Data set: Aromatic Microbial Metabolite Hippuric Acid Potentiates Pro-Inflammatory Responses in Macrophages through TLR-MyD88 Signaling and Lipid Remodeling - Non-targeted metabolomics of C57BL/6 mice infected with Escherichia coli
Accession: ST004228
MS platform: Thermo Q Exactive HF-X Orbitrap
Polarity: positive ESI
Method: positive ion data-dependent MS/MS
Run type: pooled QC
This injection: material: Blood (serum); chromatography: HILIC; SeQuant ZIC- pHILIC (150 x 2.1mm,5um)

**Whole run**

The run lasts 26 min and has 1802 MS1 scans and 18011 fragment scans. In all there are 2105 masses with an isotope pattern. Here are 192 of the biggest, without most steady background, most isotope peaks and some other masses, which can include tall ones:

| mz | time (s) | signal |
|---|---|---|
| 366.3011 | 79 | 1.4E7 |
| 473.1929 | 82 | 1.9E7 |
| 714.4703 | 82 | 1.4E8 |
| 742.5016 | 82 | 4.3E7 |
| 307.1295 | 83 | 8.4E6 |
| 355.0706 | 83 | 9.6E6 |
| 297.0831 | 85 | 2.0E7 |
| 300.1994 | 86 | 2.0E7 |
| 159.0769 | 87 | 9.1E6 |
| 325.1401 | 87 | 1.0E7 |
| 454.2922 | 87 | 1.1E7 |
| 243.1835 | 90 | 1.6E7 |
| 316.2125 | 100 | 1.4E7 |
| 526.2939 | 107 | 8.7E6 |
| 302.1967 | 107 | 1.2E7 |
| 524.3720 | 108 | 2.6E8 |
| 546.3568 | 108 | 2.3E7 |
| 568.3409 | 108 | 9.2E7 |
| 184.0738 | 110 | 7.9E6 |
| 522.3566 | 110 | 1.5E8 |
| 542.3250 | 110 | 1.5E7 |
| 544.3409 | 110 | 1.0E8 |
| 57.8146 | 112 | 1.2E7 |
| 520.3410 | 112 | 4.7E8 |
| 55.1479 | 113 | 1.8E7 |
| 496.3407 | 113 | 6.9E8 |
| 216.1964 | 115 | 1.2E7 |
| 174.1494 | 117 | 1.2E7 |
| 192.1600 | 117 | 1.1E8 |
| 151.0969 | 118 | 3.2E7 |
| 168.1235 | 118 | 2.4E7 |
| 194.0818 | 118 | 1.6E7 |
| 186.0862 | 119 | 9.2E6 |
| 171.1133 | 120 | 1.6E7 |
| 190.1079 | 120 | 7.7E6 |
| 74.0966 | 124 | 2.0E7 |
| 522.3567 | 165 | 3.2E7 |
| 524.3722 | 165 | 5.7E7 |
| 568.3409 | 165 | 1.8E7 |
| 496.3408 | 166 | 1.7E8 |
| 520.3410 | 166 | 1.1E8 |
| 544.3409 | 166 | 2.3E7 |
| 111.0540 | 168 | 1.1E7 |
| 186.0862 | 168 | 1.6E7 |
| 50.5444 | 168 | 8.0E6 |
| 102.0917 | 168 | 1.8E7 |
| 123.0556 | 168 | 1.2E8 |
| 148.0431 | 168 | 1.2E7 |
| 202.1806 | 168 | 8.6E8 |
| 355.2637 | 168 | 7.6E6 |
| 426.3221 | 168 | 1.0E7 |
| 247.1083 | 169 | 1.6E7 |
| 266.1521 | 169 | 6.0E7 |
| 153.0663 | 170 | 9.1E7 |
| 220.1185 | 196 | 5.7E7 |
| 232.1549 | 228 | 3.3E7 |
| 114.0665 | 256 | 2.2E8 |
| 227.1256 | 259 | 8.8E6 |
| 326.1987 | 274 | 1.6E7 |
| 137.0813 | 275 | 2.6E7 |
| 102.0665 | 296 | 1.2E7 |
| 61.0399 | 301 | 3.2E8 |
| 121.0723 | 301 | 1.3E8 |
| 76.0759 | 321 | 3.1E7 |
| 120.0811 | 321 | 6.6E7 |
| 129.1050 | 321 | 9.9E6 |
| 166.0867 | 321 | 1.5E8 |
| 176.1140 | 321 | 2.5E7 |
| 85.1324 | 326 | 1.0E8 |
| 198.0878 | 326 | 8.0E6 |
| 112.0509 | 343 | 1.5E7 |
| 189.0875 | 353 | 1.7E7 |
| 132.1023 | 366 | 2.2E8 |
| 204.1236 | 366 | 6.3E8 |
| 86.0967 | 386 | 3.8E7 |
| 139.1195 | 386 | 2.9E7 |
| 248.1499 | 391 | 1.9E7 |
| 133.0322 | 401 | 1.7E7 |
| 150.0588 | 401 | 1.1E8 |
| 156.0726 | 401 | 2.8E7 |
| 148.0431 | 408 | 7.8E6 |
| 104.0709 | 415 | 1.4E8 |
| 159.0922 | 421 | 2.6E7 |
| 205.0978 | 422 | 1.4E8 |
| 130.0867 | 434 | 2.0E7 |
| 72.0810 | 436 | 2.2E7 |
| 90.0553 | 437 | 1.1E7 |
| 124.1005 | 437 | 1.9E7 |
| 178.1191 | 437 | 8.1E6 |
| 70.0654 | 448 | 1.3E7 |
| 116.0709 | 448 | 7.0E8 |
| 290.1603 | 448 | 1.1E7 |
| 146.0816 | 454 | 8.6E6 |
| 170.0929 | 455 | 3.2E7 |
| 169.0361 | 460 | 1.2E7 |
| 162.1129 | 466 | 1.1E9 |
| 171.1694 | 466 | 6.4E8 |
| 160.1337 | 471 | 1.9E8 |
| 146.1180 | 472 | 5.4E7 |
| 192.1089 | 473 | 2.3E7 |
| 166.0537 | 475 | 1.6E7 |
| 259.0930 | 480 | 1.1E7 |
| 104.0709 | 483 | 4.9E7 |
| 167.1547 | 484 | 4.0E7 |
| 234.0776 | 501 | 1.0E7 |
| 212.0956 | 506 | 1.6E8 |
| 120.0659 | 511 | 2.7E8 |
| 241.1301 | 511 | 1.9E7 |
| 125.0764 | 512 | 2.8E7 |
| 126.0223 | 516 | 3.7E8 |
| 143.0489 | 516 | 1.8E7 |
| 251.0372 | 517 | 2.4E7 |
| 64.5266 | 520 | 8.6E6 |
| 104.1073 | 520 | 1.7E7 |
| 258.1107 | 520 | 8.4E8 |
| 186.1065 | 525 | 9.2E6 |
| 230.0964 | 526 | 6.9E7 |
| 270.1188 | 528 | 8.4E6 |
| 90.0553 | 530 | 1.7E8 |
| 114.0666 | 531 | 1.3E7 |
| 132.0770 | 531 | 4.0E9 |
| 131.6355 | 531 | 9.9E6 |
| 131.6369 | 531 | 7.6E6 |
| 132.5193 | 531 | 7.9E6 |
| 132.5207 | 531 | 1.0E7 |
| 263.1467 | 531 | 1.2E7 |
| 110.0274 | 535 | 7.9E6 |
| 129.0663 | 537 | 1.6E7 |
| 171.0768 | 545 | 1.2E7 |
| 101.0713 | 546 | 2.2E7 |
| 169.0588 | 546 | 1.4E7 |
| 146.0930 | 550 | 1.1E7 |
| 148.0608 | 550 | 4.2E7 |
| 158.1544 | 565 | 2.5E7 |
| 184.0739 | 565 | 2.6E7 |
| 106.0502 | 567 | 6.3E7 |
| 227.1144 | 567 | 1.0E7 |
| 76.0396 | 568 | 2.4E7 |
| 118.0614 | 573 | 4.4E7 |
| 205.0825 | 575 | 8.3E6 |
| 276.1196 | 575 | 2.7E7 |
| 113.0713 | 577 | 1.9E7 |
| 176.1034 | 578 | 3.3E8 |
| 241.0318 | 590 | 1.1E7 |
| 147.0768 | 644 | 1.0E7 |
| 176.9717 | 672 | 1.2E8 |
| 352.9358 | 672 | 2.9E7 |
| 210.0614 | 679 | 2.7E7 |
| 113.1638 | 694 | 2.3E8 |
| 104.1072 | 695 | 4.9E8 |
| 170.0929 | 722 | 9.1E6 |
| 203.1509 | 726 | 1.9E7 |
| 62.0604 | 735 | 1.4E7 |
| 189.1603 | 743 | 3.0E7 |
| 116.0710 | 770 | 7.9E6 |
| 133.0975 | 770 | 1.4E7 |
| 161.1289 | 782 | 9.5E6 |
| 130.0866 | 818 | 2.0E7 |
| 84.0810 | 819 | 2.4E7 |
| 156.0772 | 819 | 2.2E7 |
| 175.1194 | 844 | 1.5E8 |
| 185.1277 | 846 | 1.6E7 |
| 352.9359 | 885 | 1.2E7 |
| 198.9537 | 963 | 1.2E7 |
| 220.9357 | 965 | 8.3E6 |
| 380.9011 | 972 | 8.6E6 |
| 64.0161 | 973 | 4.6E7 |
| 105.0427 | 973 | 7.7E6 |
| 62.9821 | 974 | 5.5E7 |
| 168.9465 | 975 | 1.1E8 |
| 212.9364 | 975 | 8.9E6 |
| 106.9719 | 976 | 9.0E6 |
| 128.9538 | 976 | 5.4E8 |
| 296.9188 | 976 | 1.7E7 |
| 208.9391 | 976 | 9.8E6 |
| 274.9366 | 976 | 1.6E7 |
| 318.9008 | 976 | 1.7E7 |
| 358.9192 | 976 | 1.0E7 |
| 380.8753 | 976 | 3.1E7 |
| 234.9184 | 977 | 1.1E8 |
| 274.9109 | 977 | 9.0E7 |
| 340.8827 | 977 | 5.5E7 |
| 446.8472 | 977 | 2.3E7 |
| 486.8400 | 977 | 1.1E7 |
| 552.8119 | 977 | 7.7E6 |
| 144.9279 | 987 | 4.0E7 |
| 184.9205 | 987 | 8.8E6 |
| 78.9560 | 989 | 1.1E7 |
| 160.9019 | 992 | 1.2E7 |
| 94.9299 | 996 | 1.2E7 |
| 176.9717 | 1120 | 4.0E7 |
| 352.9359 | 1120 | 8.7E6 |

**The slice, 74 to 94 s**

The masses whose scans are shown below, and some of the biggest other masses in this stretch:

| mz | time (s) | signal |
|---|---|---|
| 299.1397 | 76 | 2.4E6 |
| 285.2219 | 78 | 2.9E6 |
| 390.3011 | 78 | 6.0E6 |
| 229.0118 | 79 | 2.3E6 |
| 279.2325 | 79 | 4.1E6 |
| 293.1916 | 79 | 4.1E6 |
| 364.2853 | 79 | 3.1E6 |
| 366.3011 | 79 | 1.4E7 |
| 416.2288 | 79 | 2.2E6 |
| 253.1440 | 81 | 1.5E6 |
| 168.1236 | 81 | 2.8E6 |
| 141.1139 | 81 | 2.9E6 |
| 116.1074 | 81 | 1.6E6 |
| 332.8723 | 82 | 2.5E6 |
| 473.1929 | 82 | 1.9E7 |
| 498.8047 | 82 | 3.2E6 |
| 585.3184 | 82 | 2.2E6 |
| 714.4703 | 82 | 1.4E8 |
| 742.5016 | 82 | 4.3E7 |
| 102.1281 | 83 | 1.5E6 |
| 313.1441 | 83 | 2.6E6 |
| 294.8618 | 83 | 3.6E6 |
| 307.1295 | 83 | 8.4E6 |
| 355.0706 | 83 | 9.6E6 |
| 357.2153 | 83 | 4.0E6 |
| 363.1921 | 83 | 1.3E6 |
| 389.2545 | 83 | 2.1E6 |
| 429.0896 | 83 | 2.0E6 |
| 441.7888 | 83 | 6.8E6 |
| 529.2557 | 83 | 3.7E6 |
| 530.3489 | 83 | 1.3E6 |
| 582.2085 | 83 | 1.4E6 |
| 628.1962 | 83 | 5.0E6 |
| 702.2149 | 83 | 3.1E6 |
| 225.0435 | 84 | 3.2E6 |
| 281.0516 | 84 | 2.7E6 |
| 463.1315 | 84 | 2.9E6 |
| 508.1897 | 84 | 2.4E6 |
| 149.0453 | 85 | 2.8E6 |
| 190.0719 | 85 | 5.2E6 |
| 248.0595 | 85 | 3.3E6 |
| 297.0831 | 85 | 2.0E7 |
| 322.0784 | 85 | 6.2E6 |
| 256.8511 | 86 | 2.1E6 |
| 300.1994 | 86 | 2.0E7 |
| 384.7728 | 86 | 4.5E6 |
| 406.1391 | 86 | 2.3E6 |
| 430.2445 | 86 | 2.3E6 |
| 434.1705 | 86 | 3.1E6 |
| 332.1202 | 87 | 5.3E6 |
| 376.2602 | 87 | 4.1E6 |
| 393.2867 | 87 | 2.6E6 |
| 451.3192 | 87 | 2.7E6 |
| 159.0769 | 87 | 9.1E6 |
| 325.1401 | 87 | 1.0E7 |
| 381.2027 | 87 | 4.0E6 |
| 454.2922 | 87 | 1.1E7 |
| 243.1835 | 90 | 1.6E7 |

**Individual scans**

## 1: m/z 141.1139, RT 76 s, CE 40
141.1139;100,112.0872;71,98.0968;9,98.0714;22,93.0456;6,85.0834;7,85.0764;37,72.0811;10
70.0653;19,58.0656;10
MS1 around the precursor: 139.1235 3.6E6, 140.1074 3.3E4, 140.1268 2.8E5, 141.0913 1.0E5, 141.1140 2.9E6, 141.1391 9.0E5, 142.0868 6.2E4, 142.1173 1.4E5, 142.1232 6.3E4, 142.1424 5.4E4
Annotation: C6H13N4+; most likely C6H12N4 as [M+H]+. No structure assigned. Likely class: Diazinanes.
Peaks:
- m/z 141.1139 C6H13N4+ precursor
- m/z 112.0872 C5H10N3+ (CH3N lost)
- m/z 98.0714 C4H8N3+ (C2H5N lost)
- m/z 85.0764 C4H9N2+ (C2H4N2 lost)
- m/z 72.0811 C4H10N+ (C2H3N3 lost)
- m/z 70.0653 C4H8N+ (C2H5N3 lost)
- m/z 58.0656 C3H8N+ (C3H5N3 lost)

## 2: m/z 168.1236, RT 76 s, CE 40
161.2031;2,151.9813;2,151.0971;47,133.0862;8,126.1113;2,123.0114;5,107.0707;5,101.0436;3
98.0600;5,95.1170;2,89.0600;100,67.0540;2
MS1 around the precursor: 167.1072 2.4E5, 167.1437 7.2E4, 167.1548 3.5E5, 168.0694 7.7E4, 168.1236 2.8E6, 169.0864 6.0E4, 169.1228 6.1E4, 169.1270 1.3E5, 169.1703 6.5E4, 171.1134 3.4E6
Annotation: Tentatively Triethylene glycol, OCCOCCOCCO or a related isomer (C6H14O4, [M+NH4]+). Likely class: Organooxygen compounds.
Peaks:
- m/z 151.0971 C6H15O4+ (NH3 lost)
- m/z 133.0862 C6H13O3+ (H2O + NH3 lost)
- m/z 107.0707 C4H11O3+ (C2H7NO lost)
- m/z 89.0600 C4H9O2+
Candidates for C6H14O4 [M+NH4]+, with the chance of each:
- Triethylene glycol, OCCOCCOCCO 0.49
- not listed 0.51

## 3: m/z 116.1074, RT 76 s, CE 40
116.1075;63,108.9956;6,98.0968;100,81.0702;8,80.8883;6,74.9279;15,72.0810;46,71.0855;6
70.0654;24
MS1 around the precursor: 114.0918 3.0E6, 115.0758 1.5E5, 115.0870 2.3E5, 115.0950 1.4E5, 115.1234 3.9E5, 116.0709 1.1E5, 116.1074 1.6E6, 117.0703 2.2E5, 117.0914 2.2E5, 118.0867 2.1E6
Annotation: Ion formula C6H14NO+; adduct and structure open.
Peaks:
- m/z 116.1075 C6H14NO+ precursor
- m/z 98.0968 C6H12N+ (H2O lost)
- m/z 81.0702 C6H9+ (H2O + NH3 lost)
- m/z 72.0810 C4H10N+ (C2H4O lost)
- m/z 71.0855 C5H11+ (CH3NO lost)
- m/z 70.0654 C4H8N+ (C2H6O lost)

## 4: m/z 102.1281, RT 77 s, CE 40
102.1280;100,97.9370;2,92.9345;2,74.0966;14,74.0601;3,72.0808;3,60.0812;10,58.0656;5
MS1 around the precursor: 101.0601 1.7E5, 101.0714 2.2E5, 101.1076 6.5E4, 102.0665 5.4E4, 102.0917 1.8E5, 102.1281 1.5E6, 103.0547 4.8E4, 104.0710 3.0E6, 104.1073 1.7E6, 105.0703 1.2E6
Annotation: Ion formula C6H16N+; adduct and structure open. Likely class: Organonitrogen compounds.
Peaks:
- m/z 102.1280 C6H16N+ precursor
- m/z 74.0966 C4H12N+ (C2H4 lost)
- m/z 72.0808 C4H10N+ (C2H6 lost)
- m/z 60.0812 C3H10N+ (C3H6 lost)
- m/z 58.0656 C3H8N+ (C3H8 lost)

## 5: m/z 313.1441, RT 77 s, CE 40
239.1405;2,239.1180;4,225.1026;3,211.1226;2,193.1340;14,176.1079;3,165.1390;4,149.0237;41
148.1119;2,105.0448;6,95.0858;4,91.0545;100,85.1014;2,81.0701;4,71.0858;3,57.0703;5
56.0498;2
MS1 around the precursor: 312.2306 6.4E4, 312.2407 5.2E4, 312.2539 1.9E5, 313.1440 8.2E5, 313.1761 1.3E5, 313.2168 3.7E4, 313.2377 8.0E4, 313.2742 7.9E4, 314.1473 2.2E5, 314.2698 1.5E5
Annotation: Likely Benzyl butyl phthalate, CCCCOC(=O)c1ccccc1C(=O)OCc1ccccc1 or a close isomer (C19H20O4, [M+H]+).
Peaks:
- m/z 149.0237 C8H5O3+
- m/z 95.0858 C7H11+
- m/z 91.0545 C7H7+
- m/z 81.0701 C6H9+
- m/z 57.0703 C4H9+

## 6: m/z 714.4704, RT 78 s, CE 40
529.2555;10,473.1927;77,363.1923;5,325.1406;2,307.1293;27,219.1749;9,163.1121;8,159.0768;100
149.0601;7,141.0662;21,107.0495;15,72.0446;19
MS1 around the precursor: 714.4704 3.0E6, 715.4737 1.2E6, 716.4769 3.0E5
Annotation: [M+NH4]+ of C40H60N2O8, probably Antioxidant 697, CC(C)(C)c1cc(CCC(=O)OCCNC(=O)C(=O)NCCOC(=O)CCc2cc(C(C)(C)C)c(O)c(C(C)(C)C)c2)cc(C(C)(C)C)c1O.
Peaks:
- m/z 529.2555 C28H37N2O8+
- m/z 473.1927 C24H29N2O8+
- m/z 363.1923 C19H27N2O5+
- m/z 307.1293 C15H19N2O5+
- m/z 219.1749 C15H23O+ from *Cc1cc(C(C)(C)C)c(O)c(C(C)(C)C)c1
- m/z 163.1121 C11H15O+
- m/z 159.0768 C6H11N2O3+
- m/z 149.0601 C9H9O2+
- m/z 141.0662 C6H9N2O2+
- m/z 107.0495 C7H7O+ hydroxybenzyl
- m/z 72.0446 C3H6NO+
Candidates for C40H60N2O8 [M+NH4]+, with the chance of each:
- Antioxidant 697, CC(C)(C)c1cc(CCC(=O)OCCNC(=O)C(=O)NCCOC(=O)CCc2cc(C(C)(C)C)c(O)c(C(C)(C)C)c2)cc(C(C)(C)C)c1O 0.87
- not listed 0.13

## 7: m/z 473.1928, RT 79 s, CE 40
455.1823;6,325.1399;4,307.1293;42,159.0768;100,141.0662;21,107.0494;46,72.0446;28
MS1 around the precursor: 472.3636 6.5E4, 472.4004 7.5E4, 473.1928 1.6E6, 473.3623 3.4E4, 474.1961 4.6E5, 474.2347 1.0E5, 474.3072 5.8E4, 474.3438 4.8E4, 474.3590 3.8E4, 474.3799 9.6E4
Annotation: Appears at about the same time as scan 6, whose fragments include this mass, so it may be a piece broken off in the ion source. Without that clue: Tentative composition C24H29N2O8+.
Peaks:
- m/z 455.1823 C24H27N2O7+ (H2O lost)
- m/z 307.1293 C15H19N2O5+
- m/z 159.0768 C6H11N2O3+
- m/z 141.0662 C6H9N2O2+
- m/z 107.0494 C7H7O+
- m/z 72.0446 C3H6NO+

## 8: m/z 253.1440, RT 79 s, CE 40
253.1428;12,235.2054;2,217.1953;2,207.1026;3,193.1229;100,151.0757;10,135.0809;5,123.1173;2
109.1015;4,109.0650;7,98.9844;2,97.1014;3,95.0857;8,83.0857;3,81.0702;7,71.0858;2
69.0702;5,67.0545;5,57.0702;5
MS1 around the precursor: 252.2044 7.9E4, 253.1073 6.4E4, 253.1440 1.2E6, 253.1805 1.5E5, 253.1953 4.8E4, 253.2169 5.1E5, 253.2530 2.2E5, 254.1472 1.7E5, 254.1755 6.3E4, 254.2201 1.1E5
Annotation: Ion formula C14H21O4+; adduct and structure open.
Peaks:
- m/z 253.1428 C14H21O4+ precursor
- m/z 193.1229 C12H17O2+ (C2H4O2 lost)
- m/z 151.0757 C9H11O2+
- m/z 135.0809 C9H11O+
- m/z 109.1015 C8H13+
- m/z 109.0650 C7H9O+
- m/z 95.0857 C7H11+
- m/z 81.0702 C6H9+
- m/z 69.0702 C5H9+
- m/z 67.0545 C5H7+
- m/z 57.0702 C4H9+

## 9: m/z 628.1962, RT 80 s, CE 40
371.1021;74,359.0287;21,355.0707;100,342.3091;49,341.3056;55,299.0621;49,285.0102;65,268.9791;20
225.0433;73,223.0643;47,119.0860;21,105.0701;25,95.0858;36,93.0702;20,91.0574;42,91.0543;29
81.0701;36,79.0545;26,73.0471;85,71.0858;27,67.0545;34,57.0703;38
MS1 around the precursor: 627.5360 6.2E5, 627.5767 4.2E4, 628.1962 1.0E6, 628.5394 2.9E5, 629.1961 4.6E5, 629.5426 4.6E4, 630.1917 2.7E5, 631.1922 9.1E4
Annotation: Likely siloxane background ion. A better scan would help confirm this.

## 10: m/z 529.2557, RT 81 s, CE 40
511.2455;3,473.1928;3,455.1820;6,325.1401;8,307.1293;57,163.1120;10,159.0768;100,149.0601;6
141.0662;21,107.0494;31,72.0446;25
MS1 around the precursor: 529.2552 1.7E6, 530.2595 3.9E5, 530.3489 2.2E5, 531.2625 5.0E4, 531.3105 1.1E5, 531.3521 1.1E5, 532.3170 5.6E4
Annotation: Elutes with scan 6, which has this ion among its fragments, so it may be a piece broken off in the ion source. Going by this scan only: C28H37N2O8+; most likely C28H36N2O8 as [M+H]+. No structure assigned.
Peaks:
- m/z 455.1820 C24H27N2O7+ (C4H10O lost)
- m/z 325.1401 C15H21N2O6+
- m/z 307.1293 C15H19N2O5+
- m/z 163.1120 C11H15O+
- m/z 159.0768 C6H11N2O3+
- m/z 149.0601 C9H9O2+
- m/z 141.0662 C6H9N2O2+
- m/z 107.0494 C7H7O+
- m/z 72.0446 C3H6NO+
Candidates for C28H36N2O8 [M+H]+, with the chance of each:
- CC(C)(C)c1cc(CCC(=O)OCCNC(=O)C(=O)NCCOC(=O)CCc2ccc(O)cc2)ccc1O (in silico) 0.19
- not listed 0.81

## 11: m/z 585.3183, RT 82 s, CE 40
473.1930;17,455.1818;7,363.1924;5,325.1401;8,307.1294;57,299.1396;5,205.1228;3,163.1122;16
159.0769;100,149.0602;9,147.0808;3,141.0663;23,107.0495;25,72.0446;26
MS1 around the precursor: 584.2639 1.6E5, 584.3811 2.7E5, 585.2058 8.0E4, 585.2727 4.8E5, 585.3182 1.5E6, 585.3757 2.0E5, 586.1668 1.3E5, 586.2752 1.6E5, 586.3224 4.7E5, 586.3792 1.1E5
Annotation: [M+H]+ of C32H44N2O8, probably CC(C)(C)c1cc(CCC(=O)OCCNC(=O)C(=O)NCCOC(=O)CCc2ccc(O)c(C(C)(C)C)c2)ccc1O. Likely class: Carboxylic acids and derivatives.
Peaks:
- m/z 473.1930 C24H29N2O8+
- m/z 455.1818 C24H27N2O7+
- m/z 363.1924 C19H27N2O5+ from *CCNC(=O)C(=O)NCCOC(=O)CCc1ccc(O)c(C(C)(C)C)c1
- m/z 325.1401 C15H21N2O6+
- m/z 307.1294 C15H19N2O5+
- m/z 299.1396 C17H19N2O3+
- m/z 163.1122 C11H15O+ from *Cc1ccc(O)c(C(C)(C)C)c1
- m/z 159.0769 C6H11N2O3+
- m/z 149.0602 C9H9O2+
- m/z 141.0663 C6H9N2O2+
- m/z 107.0495 C7H7O+ hydroxybenzyl
- m/z 72.0446 C3H6NO+
Candidates for C32H44N2O8 [M+H]+, with the chance of each:
- CC(C)(C)c1cc(CCC(=O)OCCNC(=O)C(=O)NCCOC(=O)CCc2ccc(O)c(C(C)(C)C)c2)ccc1O 0.71
- not listed 0.29

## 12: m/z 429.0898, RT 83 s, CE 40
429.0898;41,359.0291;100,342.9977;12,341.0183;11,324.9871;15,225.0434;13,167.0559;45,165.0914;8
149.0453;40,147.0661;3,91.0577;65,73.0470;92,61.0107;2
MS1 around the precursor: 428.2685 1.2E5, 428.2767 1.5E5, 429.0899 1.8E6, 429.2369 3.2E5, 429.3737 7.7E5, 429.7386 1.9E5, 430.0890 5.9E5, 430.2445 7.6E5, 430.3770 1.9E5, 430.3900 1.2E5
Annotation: Likely siloxane background ion.

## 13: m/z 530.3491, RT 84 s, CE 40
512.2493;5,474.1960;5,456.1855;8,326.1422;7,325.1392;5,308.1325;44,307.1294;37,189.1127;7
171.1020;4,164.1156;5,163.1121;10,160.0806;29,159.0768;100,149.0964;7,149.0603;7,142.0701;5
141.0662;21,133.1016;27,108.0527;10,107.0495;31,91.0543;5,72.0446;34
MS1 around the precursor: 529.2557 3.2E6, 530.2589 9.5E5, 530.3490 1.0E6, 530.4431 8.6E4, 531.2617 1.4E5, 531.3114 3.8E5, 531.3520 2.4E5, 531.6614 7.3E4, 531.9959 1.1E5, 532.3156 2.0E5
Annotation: By mass alone: 163.1121 C11H15O+, 159.0768 C6H11N2O3+, 149.0964 C10H13O+, 141.0662 C6H9N2O2+, 133.1016 C10H13+, 107.0495 C7H7O+, 72.0446 C3H6NO+.

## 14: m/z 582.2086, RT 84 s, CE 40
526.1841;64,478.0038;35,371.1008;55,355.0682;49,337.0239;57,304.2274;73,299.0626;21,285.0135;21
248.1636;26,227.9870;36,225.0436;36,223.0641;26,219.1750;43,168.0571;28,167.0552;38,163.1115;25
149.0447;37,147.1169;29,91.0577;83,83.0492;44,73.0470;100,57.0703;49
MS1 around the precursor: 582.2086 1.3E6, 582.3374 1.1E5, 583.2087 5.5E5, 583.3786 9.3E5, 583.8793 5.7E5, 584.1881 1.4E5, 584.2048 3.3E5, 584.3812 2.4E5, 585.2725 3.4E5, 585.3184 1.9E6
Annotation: By mass alone: 149.0447 C5H9O5+, 147.1169 C11H15+, 83.0492 C5H7O+, 57.0703 C4H9+.

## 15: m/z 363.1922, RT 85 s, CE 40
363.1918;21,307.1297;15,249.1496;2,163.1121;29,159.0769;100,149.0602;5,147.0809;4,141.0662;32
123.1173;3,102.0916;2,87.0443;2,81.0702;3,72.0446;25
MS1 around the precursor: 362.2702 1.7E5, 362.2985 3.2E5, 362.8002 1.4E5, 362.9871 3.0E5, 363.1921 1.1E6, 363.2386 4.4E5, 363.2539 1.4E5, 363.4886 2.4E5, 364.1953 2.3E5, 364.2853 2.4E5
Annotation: Tentative composition C19H27N2O5+. This ion alone may not settle the call. The spectrum may be mixed.
Peaks:
- m/z 363.1918 C19H27N2O5+ precursor
- m/z 307.1297 C15H19N2O5+ (C4H8 lost)
- m/z 163.1121 C11H15O+
- m/z 159.0769 C6H11N2O3+
- m/z 149.0602 C9H9O2+
- m/z 147.0809 C10H11O+
- m/z 141.0662 C6H9N2O2+
- m/z 72.0446 C3H6NO+

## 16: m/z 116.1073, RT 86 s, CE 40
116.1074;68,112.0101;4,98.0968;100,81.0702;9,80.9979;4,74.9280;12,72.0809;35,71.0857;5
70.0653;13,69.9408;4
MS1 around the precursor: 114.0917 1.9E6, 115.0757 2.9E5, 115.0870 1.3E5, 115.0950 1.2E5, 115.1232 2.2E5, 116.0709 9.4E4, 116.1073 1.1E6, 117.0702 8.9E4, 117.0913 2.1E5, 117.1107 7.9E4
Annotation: Ion formula C6H14NO+; adduct and structure open.
Peaks:
- m/z 116.1074 C6H14NO+ precursor
- m/z 98.0968 C6H12N+ (H2O lost)
- m/z 81.0702 C6H9+ (H2O + NH3 lost)
- m/z 72.0809 C4H10N+ (C2H4O lost)
- m/z 71.0857 C5H11+ (CH3NO lost)
- m/z 70.0653 C4H8N+ (C2H6O lost)

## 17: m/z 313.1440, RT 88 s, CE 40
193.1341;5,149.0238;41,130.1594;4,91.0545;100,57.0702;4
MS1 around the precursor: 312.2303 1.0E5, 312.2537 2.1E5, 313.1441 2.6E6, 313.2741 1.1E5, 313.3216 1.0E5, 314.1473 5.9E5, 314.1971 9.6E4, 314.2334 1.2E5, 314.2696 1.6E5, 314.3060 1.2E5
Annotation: Likely Benzyl butyl phthalate, CCCCOC(=O)c1ccccc1C(=O)OCc1ccccc1 or a close isomer (C19H20O4, [M+H]+). Likely class: Benzene and substituted derivatives.
Peaks:
- m/z 149.0238 C8H5O3+
- m/z 91.0545 C7H7+

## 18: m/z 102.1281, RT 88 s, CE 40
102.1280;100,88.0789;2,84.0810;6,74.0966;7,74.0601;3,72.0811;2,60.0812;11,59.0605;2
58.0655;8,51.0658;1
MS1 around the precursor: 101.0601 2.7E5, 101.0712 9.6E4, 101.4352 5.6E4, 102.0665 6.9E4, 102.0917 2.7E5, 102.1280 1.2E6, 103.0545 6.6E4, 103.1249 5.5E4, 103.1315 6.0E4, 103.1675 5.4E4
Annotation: Ion formula C6H16N+; adduct and structure open. Likely class: Organonitrogen compounds.
Peaks:
- m/z 102.1280 C6H16N+ precursor
- m/z 74.0966 C4H12N+ (C2H4 lost)
- m/z 72.0811 C4H10N+ (C2H6 lost)
- m/z 60.0812 C3H10N+ (C3H6 lost)
- m/z 58.0655 C3H8N+ (C3H8 lost)

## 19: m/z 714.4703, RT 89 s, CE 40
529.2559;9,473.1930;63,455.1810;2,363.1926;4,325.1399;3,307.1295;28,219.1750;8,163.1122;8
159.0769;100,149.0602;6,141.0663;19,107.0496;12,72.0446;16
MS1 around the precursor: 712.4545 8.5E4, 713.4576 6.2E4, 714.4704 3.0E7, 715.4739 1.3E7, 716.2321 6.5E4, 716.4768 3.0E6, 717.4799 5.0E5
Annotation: [M+NH4]+ of C40H60N2O8, probably Antioxidant 697, CC(C)(C)c1cc(CCC(=O)OCCNC(=O)C(=O)NCCOC(=O)CCc2cc(C(C)(C)C)c(O)c(C(C)(C)C)c2)cc(C(C)(C)C)c1O. Likely class: Carboxylic acids and derivatives.
Peaks:
- m/z 529.2559 C28H37N2O8+
- m/z 473.1930 C24H29N2O8+
- m/z 307.1295 C15H19N2O5+
- m/z 219.1750 C15H23O+ from *Cc1cc(C(C)(C)C)c(O)c(C(C)(C)C)c1
- m/z 163.1122 C11H15O+
- m/z 159.0769 C6H11N2O3+
- m/z 149.0602 C9H9O2+
- m/z 141.0663 C6H9N2O2+
- m/z 107.0496 C7H7O+ hydroxybenzyl
- m/z 72.0446 C3H6NO+
Candidates for C40H60N2O8 [M+NH4]+, with the chance of each:
- Antioxidant 697, CC(C)(C)c1cc(CCC(=O)OCCNC(=O)C(=O)NCCOC(=O)CCc2cc(C(C)(C)C)c(O)c(C(C)(C)C)c2)cc(C(C)(C)C)c1O 0.87
- not listed 0.13

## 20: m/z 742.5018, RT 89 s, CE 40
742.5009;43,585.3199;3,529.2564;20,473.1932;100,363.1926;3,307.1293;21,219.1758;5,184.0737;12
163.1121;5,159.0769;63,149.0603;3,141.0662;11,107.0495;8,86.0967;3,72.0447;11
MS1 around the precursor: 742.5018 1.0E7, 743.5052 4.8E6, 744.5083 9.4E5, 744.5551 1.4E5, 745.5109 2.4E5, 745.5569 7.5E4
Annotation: Tentative composition C42H68N3O8+.
Peaks:
- m/z 742.5009 C42H68N3O8+ precursor
- m/z 529.2564 C28H37N2O8+
- m/z 473.1932 C24H29N2O8+
- m/z 307.1293 C15H19N2O5+
- m/z 219.1758 C15H23O+
- m/z 163.1121 C11H15O+
- m/z 159.0769 C6H11N2O3+
- m/z 141.0662 C6H9N2O2+
- m/z 107.0495 C7H7O+
- m/z 72.0447 C3H6NO+

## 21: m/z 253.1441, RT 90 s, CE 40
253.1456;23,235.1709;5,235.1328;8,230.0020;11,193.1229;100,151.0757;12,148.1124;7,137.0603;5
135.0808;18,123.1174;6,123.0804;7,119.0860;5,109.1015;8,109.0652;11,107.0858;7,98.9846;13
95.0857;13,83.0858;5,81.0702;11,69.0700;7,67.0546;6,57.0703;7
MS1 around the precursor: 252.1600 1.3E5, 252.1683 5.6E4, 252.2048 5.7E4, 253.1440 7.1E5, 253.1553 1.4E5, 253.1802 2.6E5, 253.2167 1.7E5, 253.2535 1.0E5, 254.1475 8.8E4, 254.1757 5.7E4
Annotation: Ion formula C14H21O4+; adduct and structure open.
Peaks:
- m/z 253.1456 C14H21O4+ precursor
- m/z 235.1328 C14H19O3+ (H2O lost)
- m/z 193.1229 C12H17O2+ (C2H4O2 lost)
- m/z 151.0757 C9H11O2+
- m/z 137.0603 C8H9O2+
- m/z 135.0808 C9H11O+
- m/z 123.1174 C9H15+
- m/z 123.0804 C8H11O+
- m/z 119.0860 C9H11+
- m/z 109.1015 C8H13+
- m/z 109.0652 C7H9O+
- m/z 107.0858 C8H11+
- m/z 95.0857 C7H11+
- m/z 83.0858 C6H11+
- m/z 81.0702 C6H9+
- m/z 69.0700 C5H9+
- m/z 67.0546 C5H7+
- m/z 57.0703 C4H9+

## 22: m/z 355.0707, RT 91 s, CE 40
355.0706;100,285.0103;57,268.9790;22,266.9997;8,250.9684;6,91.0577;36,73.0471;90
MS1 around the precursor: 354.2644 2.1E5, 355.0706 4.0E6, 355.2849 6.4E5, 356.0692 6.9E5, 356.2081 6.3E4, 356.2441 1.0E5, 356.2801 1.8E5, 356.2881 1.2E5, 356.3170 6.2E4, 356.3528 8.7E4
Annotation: Likely siloxane background ion.

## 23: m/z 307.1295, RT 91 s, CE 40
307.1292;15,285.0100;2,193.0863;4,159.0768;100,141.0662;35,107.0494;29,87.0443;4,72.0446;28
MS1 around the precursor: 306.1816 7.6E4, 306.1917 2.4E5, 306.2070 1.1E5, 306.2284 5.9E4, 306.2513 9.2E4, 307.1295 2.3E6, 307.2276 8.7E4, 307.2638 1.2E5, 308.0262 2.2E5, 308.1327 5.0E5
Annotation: This mass peaks at the same time as that of scan 6, whose fragments include this mass, so it may be a piece formed before the scan. From this scan alone: Tentative composition C15H19N2O5+. This ion alone may not settle the call.
Peaks:
- m/z 307.1292 C15H19N2O5+ precursor
- m/z 193.0863 C11H13O3+
- m/z 159.0768 C6H11N2O3+
- m/z 141.0662 C6H9N2O2+
- m/z 107.0494 C7H7O+
- m/z 87.0443 C4H7O2+
- m/z 72.0446 C3H6NO+

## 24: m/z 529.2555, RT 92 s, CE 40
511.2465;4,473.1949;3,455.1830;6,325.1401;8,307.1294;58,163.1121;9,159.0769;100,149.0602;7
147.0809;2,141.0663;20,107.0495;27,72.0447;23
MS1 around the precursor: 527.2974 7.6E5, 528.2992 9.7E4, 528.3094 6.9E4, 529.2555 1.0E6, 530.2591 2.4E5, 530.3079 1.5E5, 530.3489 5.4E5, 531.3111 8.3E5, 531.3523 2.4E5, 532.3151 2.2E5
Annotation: This mass peaks at the same time as that of scan 6, which has this ion among its fragments, so it may be a piece broken off in the ion source. Going by this scan only: Ion formula C28H37N2O8+; adduct and structure open.
Peaks:
- m/z 455.1830 C24H27N2O7+ (C4H10O lost)
- m/z 325.1401 C15H21N2O6+
- m/z 307.1294 C15H19N2O5+
- m/z 163.1121 C11H15O+
- m/z 159.0769 C6H11N2O3+
- m/z 149.0602 C9H9O2+
- m/z 141.0663 C6H9N2O2+
- m/z 107.0495 C7H7O+
- m/z 72.0447 C3H6NO+

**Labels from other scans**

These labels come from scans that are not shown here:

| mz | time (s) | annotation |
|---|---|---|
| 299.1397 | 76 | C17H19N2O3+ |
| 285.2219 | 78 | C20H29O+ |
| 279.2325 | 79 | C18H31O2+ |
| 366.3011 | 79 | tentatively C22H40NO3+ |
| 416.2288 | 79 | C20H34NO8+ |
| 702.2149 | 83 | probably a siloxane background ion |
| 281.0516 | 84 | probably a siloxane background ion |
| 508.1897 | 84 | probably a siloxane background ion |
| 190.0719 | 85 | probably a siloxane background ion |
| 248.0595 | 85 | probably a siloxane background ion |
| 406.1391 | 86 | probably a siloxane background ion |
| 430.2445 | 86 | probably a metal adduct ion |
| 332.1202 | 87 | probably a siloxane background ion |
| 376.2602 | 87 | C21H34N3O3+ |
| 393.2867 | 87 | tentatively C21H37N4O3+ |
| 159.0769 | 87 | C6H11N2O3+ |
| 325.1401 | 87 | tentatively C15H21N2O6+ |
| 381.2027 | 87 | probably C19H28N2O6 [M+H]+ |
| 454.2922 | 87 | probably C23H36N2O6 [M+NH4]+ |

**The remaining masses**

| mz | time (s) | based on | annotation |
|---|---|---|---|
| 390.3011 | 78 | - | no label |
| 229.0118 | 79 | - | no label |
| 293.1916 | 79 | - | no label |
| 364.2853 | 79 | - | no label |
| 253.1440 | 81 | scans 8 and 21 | C14H21O4+ |
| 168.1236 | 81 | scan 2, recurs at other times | tentatively Triethylene glycol or an isomer, C6H14O4 [M+NH4]+, usually a lab contaminant (perhaps background, or a peak's tail) |
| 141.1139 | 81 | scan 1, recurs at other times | probably C6H12N4 [M+H]+ (perhaps background, or a peak's tail) |
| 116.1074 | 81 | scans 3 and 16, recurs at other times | C6H14NO+ (perhaps background, or a peak's tail) |
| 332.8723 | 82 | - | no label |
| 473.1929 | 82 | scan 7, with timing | C24H29N2O8+, probably an in-source fragment of the molecule that gives 714.4703 (likely Antioxidant 697), usually a lab contaminant |
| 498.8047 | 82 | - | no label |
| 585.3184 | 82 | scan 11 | likely CC(C)(C)c1cc(CCC(=O)OCCNC(=O)C(=O)NCCOC(=O)CCc2ccc(O)c(C(C)(C)C)c2)ccc1O, C32H44N2O8 [M+H]+, usually a lab contaminant |
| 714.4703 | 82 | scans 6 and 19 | likely Antioxidant 697, C40H60N2O8 [M+NH4]+, usually a lab contaminant |
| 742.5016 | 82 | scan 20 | tentatively C42H68N3O8+ |
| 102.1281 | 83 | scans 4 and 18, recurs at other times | C6H16N+ (perhaps background, or a peak's tail) |
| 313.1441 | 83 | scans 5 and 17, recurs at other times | likely Benzyl butyl phthalate or an isomer, C19H20O4 [M+H]+, usually a lab contaminant (perhaps background, or a peak's tail) |
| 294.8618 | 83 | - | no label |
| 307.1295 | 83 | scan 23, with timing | C15H19N2O5+, probably an in-source fragment of the molecule that gives 714.4703 (likely Antioxidant 697), usually a lab contaminant |
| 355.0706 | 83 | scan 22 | probably a siloxane background ion |
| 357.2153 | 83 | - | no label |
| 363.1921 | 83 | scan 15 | tentatively C19H27N2O5+ (the spectrum may be mixed) |
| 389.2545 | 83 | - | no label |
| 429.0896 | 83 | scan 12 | probably a siloxane background ion |
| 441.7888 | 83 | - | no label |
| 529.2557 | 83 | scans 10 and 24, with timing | C28H37N2O8+, probably an in-source fragment of the molecule that gives 714.4703 (likely Antioxidant 697), usually a lab contaminant |
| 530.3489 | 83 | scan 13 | no label |
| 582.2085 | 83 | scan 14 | no label |
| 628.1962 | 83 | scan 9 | probably a siloxane background ion |
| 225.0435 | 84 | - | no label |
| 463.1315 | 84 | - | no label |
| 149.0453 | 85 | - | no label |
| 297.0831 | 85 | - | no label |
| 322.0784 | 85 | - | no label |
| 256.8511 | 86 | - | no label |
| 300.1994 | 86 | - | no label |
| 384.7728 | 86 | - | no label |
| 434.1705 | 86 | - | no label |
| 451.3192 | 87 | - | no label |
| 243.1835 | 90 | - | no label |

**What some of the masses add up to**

- At 82 s, 4 masses probably come from one molecule, likely Antioxidant 697 (C40H60N2O8), usually a lab contaminant: 714.4703 [M+NH4]+, 307.1295 fragment, 473.1929 fragment and 529.2557 fragment.